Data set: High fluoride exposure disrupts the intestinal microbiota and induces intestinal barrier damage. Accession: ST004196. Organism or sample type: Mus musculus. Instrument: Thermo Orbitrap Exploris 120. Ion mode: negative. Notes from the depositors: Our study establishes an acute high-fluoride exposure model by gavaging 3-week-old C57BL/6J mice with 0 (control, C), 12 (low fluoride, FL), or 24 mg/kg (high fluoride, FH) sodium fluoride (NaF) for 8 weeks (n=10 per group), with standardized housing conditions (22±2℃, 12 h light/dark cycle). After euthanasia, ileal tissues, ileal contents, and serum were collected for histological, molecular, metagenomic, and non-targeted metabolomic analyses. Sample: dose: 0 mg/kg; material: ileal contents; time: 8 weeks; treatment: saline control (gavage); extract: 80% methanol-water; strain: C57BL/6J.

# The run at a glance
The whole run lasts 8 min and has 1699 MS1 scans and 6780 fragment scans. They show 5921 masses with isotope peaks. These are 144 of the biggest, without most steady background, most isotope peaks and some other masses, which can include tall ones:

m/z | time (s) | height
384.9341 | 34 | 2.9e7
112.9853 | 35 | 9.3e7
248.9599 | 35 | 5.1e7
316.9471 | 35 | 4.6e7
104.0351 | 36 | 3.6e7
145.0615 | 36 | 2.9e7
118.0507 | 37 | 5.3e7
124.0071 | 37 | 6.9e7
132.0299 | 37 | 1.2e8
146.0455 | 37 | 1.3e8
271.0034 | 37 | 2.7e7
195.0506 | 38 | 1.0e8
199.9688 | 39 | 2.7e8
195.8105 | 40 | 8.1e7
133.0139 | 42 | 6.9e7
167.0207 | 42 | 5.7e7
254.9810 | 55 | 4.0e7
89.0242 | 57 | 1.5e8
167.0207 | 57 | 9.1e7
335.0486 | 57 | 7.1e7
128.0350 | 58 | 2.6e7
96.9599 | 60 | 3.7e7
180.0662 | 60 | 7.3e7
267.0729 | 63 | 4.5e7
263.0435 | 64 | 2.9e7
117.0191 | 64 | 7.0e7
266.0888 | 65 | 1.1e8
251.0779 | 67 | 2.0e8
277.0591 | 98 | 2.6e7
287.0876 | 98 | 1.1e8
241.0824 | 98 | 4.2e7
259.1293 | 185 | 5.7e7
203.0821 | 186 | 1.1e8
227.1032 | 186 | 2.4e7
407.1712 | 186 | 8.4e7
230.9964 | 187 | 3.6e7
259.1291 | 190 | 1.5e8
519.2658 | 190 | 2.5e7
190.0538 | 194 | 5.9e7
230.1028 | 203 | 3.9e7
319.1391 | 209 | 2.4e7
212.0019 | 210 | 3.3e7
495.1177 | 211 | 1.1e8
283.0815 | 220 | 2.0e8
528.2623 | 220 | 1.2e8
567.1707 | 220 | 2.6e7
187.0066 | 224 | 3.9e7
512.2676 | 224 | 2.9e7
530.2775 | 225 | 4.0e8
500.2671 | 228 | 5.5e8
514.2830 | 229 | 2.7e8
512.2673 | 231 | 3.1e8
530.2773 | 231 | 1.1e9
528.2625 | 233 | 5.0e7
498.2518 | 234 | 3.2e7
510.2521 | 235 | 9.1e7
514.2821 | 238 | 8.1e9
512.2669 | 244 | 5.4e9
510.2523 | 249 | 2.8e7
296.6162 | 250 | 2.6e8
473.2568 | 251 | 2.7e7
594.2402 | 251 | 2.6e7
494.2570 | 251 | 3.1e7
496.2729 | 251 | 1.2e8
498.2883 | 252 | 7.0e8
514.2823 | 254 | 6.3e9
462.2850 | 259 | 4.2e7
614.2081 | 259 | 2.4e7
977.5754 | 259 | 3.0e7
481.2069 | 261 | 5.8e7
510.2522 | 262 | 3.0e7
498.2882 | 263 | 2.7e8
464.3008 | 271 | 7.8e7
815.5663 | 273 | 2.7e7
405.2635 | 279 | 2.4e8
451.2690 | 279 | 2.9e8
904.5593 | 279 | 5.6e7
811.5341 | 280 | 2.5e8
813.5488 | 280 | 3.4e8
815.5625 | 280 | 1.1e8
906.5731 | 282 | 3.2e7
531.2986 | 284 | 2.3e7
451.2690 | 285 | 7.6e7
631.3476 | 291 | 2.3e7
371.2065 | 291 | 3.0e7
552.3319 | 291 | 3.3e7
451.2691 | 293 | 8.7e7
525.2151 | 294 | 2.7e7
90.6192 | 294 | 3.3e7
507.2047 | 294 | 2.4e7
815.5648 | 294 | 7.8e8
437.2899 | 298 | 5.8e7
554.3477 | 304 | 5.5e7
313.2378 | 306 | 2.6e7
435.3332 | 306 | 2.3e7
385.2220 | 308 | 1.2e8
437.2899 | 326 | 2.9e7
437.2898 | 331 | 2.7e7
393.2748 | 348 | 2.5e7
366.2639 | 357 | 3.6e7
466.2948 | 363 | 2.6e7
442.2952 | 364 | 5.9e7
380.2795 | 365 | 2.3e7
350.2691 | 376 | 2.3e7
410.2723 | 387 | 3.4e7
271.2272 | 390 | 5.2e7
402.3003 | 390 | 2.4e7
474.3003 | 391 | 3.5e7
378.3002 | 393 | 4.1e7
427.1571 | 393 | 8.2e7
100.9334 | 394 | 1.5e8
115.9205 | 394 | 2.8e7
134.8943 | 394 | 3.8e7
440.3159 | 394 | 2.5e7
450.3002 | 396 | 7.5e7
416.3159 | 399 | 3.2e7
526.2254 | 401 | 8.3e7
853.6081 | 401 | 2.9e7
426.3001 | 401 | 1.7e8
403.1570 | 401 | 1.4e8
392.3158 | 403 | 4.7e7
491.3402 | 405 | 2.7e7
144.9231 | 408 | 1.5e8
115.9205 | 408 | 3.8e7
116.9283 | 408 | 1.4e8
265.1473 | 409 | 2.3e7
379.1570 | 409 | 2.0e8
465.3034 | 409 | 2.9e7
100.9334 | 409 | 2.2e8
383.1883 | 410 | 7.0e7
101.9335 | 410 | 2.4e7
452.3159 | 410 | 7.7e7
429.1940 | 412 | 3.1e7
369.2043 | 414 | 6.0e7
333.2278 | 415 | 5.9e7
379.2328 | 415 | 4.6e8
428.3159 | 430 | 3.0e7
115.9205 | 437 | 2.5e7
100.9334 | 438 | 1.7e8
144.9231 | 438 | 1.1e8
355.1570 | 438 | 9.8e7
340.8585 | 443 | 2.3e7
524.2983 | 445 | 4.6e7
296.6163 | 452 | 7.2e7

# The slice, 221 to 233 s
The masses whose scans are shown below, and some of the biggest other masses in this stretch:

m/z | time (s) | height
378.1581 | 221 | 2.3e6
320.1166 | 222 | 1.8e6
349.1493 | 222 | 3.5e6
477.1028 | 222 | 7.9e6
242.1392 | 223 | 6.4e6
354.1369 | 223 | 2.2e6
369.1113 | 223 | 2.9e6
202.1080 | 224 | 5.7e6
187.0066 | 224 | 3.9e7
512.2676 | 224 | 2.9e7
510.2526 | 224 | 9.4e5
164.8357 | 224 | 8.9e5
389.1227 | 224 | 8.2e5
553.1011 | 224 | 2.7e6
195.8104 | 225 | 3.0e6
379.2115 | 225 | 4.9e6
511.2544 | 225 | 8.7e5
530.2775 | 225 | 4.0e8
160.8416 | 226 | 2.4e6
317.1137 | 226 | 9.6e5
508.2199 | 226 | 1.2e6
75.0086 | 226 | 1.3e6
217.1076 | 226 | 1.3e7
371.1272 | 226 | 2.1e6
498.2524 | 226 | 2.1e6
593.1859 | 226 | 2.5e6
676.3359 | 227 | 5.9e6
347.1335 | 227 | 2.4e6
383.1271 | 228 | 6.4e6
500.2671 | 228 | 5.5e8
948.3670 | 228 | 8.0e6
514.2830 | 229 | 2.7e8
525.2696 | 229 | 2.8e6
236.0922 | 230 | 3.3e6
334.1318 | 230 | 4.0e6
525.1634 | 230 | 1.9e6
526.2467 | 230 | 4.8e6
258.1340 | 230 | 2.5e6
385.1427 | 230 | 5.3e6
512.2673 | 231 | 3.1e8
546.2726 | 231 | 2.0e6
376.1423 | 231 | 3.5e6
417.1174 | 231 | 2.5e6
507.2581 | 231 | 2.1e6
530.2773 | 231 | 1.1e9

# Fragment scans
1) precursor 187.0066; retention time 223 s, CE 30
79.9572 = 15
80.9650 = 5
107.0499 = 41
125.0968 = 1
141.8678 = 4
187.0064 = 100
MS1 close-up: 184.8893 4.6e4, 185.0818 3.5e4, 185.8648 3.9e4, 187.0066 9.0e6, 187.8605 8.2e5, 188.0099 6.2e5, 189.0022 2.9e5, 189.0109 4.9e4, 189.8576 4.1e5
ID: The ion is C7H7O4S-. Likely class: Organic sulfuric acids and derivatives.
Fragment ions: 80.9650 HO3S-; 107.0499 C7H7O- loss of SO3; 187.0064 C7H7O4S- (precursor)

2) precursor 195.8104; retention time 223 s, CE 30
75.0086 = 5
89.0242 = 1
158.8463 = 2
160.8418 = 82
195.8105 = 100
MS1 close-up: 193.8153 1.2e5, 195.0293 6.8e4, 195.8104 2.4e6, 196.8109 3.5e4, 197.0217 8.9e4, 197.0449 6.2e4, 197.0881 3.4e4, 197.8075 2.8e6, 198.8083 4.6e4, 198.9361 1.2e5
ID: Likely inorganic or metal-containing ion.

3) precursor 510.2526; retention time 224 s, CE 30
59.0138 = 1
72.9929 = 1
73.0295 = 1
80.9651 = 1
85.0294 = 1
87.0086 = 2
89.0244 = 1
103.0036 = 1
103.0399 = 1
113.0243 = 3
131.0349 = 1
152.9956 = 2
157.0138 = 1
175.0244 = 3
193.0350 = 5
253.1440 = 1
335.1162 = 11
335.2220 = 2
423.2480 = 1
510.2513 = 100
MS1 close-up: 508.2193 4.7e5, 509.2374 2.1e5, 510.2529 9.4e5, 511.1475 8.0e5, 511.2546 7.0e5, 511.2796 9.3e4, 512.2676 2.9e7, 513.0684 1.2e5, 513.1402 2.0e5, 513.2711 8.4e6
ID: Formula: undetermined. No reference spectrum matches.

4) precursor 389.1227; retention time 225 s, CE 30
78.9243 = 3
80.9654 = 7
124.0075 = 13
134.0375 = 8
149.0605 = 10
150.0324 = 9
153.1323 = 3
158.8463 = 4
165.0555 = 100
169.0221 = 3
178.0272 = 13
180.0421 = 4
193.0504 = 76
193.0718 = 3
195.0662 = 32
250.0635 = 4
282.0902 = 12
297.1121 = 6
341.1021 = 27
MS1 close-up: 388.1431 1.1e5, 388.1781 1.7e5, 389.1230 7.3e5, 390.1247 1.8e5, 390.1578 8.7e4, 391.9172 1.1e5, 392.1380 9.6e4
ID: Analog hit: 3-methoxy-4-[2-methoxy-4-(1,2,3-trihydroxypropyl)phenoxy]benzoic acid | COc1cc(C(=O)O)ccc1Oc1ccc(C(O)C(O)CO)cc1OC | [M-H]- | delta +26.0157 | +C2H2. 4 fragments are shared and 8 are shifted. So [M-H]- of C20H22O8. Treat the relationship as a lead only.
Fragment ions: 149.0605 C9H9O2-; 165.0555 C9H9O3-; 178.0272 C9H6O4-•; 193.0504 C10H9O4-; 195.0662 C10H11O4-; 297.1121 C18H17O4- loss of C2H4O4; 341.1021 C19H17O6- loss of CH4O2

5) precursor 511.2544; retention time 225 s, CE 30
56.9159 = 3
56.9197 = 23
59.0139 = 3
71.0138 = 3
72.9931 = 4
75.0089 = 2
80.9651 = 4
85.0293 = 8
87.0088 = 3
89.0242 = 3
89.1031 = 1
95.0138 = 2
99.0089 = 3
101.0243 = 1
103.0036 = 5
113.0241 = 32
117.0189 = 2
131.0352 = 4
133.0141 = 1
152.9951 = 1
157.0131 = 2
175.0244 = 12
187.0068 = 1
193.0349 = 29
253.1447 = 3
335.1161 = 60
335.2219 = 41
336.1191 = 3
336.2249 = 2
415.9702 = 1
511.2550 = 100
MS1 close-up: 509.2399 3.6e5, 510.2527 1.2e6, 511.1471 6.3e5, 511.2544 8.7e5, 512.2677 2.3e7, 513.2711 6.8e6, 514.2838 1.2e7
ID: Best ion formula, uncertain: C26H39O10-.
Fragment ions: 59.0139 C2H3O2-; 71.0138 C3H3O2-; 72.9931 C2HO3-; 85.0293 C4H5O2-; 87.0088 C3H3O3-; 89.0242 C3H5O3-; 99.0089 C4H3O3-; 103.0036 C3H3O4-; 113.0241 C5H5O3-; 131.0352 C5H7O4-; 175.0244 C6H7O6-; 193.0349 C6H9O7-; 253.1447 C14H21O4-; 335.2219 C20H31O4-; 511.2550 C26H39O10- (precursor)

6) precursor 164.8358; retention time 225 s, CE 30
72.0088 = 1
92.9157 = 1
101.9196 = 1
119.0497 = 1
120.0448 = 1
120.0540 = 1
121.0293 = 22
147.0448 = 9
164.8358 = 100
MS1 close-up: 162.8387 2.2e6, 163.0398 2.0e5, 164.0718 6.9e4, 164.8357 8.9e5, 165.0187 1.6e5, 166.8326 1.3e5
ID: Formula: undetermined. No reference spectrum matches.

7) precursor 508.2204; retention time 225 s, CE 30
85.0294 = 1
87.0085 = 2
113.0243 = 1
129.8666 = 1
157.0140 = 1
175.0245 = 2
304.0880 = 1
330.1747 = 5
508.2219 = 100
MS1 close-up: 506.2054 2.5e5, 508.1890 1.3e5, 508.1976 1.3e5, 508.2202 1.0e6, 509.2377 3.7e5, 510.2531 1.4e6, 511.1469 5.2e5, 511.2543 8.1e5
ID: Formula: undetermined. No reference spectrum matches.

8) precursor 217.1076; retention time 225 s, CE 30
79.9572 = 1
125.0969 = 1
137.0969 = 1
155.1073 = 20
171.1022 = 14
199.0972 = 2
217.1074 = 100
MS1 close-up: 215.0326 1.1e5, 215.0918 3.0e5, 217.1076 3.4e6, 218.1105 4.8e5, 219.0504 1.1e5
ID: The ion is C10H17O5-.
Fragment ions: 137.0969 C9H13O- loss of CH4O4; 155.1073 C9H15O2- loss of CH2O3; 171.1022 C9H15O3- loss of CH2O2; 199.0972 C10H15O4- loss of H2O; 217.1074 C10H17O5- (precursor)

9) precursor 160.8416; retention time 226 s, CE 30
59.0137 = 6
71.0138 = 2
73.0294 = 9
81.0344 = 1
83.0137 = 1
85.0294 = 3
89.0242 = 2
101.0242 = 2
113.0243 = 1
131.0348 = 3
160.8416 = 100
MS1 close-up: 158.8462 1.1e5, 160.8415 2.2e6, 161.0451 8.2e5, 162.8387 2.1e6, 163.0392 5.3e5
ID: Formula: undetermined. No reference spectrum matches.

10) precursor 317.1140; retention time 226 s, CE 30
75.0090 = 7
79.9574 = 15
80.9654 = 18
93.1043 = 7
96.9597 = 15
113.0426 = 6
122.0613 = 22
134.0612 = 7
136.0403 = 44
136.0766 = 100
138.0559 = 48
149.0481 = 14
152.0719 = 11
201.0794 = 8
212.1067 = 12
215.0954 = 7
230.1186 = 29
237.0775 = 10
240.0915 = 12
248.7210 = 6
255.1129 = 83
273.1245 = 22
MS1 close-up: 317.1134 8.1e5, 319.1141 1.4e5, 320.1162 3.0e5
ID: Neutral losses: CO2 to 273.1245. Formula candidates: C16H17N2O5- 0.56. Top candidate: [M-H]- of C16H18N2O5. Assuming C16H17N2O5-: fragment formulas: 273.1245 C15H17N2O3-, 255.1129 C15H15N2O2-, 230.1186 C14H16NO2-, 212.1067 C14H14NO-, 152.0719 C8H10NO2-, 138.0559 C7H8NO2-, 136.0766 C8H10NO-, 136.0403 C7H6NO2-, 134.0612 C8H8NO-, 122.0613 C7H8NO-, 75.0090 C2H3O3-. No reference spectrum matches.

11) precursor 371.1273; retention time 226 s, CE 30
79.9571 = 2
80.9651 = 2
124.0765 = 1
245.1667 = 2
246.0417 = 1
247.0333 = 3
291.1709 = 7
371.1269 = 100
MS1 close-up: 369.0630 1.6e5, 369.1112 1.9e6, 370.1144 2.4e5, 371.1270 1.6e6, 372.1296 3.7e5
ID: Neutral losses: SO3 to 291.1709. Formula candidates: C16H23N2O6S- 0.43. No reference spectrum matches.

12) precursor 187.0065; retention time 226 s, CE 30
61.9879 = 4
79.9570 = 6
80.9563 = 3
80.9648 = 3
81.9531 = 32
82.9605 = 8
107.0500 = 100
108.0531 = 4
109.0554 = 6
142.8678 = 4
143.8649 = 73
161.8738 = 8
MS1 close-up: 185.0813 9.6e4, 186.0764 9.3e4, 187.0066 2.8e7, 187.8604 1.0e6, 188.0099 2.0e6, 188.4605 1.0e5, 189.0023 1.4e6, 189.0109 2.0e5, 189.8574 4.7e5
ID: Likely formula C7H8O4S ([M-H]-, ion C7H7O4S-). Some main peaks are unassigned, so the spectrum may be mixed.

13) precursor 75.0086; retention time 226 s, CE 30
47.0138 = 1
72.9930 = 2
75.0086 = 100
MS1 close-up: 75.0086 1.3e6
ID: The ion is C2H3O3-. This scan alone may not settle the call.

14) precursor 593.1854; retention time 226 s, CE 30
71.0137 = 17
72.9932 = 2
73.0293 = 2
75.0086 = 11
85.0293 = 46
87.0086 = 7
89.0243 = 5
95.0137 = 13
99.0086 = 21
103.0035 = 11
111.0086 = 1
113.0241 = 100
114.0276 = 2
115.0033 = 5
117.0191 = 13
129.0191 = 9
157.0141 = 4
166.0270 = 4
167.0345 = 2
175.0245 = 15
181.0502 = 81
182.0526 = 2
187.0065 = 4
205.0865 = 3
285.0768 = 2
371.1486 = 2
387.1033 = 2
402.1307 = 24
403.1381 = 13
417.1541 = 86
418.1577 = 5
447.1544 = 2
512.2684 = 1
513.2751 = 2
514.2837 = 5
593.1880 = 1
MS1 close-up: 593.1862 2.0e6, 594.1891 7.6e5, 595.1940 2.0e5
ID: Best ion formula, uncertain: C28H33O14-.
Fragment ions: 71.0137 C3H3O2-; 75.0086 C2H3O3-; 85.0293 C4H5O2-; 87.0086 C3H3O3-; 89.0243 C3H5O3-; 95.0137 C5H3O2-; 99.0086 C4H3O3-; 103.0035 C3H3O4-; 113.0241 C5H5O3-; 115.0033 C4H3O4-; 117.0191 C4H5O4-; 129.0191 C5H5O4-; 175.0245 C6H7O6-; 181.0502 C9H9O4-; 402.1307 C21H22O8-•; 403.1381 C21H23O8-; 417.1541 C22H25O8-; 593.1880 C28H33O14- (precursor)

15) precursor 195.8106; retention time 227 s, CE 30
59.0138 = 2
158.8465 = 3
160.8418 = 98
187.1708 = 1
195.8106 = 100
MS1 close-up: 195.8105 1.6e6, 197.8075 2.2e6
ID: Likely inorganic or metal-containing ion. This scan alone may not settle the call.

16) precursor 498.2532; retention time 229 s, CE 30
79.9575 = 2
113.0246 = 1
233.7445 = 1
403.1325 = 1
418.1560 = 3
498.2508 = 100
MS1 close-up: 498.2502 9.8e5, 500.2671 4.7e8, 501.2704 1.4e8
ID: Best ion formula, uncertain: C25H40NO7S-. Possibly formed in the source.

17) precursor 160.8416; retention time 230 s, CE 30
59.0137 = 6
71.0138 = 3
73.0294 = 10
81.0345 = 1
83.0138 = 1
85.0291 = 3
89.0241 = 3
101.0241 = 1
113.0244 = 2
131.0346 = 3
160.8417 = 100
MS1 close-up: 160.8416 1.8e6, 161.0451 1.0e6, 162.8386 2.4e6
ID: Formula: undetermined. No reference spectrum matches.

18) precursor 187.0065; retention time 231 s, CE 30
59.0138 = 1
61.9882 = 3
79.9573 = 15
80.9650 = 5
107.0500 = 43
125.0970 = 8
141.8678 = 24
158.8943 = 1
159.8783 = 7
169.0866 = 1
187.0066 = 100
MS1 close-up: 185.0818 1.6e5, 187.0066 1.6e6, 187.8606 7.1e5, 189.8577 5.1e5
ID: [M-H]- of C7H8O4S, probably p-Cresol sulfate, Cc1ccc(OS(=O)(=O)O)cc1. Likely class: Organic sulfuric acids and derivatives. This scan alone may not settle the call.
Candidates for C7H8O4S [M-H]-, with the chance of each: p-Cresol sulfate, Cc1ccc(OS(=O)(=O)O)cc1 70%; o-cresol sulfate, Cc1ccccc1OS(=O)(=O)O 7%; something else 23%
Fragment ions: 80.9650 HO3S-; 107.0500 C7H7O- from *Oc1ccc(C)cc1; 187.0066 C7H7O4S- (precursor)

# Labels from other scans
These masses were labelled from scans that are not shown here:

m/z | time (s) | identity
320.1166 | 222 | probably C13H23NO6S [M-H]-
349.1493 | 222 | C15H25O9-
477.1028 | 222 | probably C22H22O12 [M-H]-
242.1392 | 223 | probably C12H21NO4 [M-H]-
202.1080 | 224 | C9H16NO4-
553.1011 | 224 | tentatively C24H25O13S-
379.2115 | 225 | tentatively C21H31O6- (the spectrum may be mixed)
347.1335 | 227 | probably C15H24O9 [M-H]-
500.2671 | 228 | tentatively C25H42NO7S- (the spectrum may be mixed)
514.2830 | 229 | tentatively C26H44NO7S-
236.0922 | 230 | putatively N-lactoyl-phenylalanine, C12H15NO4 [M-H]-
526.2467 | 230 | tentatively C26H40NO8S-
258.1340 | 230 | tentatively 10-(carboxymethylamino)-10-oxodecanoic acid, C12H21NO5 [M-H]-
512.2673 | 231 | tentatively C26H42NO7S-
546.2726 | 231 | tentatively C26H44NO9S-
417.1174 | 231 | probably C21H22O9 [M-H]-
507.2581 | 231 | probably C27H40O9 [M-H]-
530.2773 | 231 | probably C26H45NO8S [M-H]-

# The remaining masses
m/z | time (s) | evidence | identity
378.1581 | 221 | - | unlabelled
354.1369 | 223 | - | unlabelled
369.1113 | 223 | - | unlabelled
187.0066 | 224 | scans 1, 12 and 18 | likely p-Cresol sulfate, C7H8O4S [M-H]-
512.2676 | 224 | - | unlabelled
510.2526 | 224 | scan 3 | unlabelled
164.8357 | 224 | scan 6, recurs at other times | unlabelled (perhaps background, or a peak's tail)
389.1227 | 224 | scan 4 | probably C20H22O8 [M-H]-
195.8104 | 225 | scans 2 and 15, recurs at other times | probably an inorganic or metal-containing ion (perhaps background, or a peak's tail)
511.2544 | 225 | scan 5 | tentatively C26H39O10-
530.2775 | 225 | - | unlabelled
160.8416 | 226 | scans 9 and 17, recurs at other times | unlabelled (perhaps background, or a peak's tail)
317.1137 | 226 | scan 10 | unlabelled
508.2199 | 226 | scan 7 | unlabelled
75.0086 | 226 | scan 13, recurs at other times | probably C2H3O3- (perhaps background, or a peak's tail)
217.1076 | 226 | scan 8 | C10H17O5-
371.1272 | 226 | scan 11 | unlabelled
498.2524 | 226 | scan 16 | tentatively C25H40NO7S-
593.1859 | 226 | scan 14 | tentatively C28H33O14-
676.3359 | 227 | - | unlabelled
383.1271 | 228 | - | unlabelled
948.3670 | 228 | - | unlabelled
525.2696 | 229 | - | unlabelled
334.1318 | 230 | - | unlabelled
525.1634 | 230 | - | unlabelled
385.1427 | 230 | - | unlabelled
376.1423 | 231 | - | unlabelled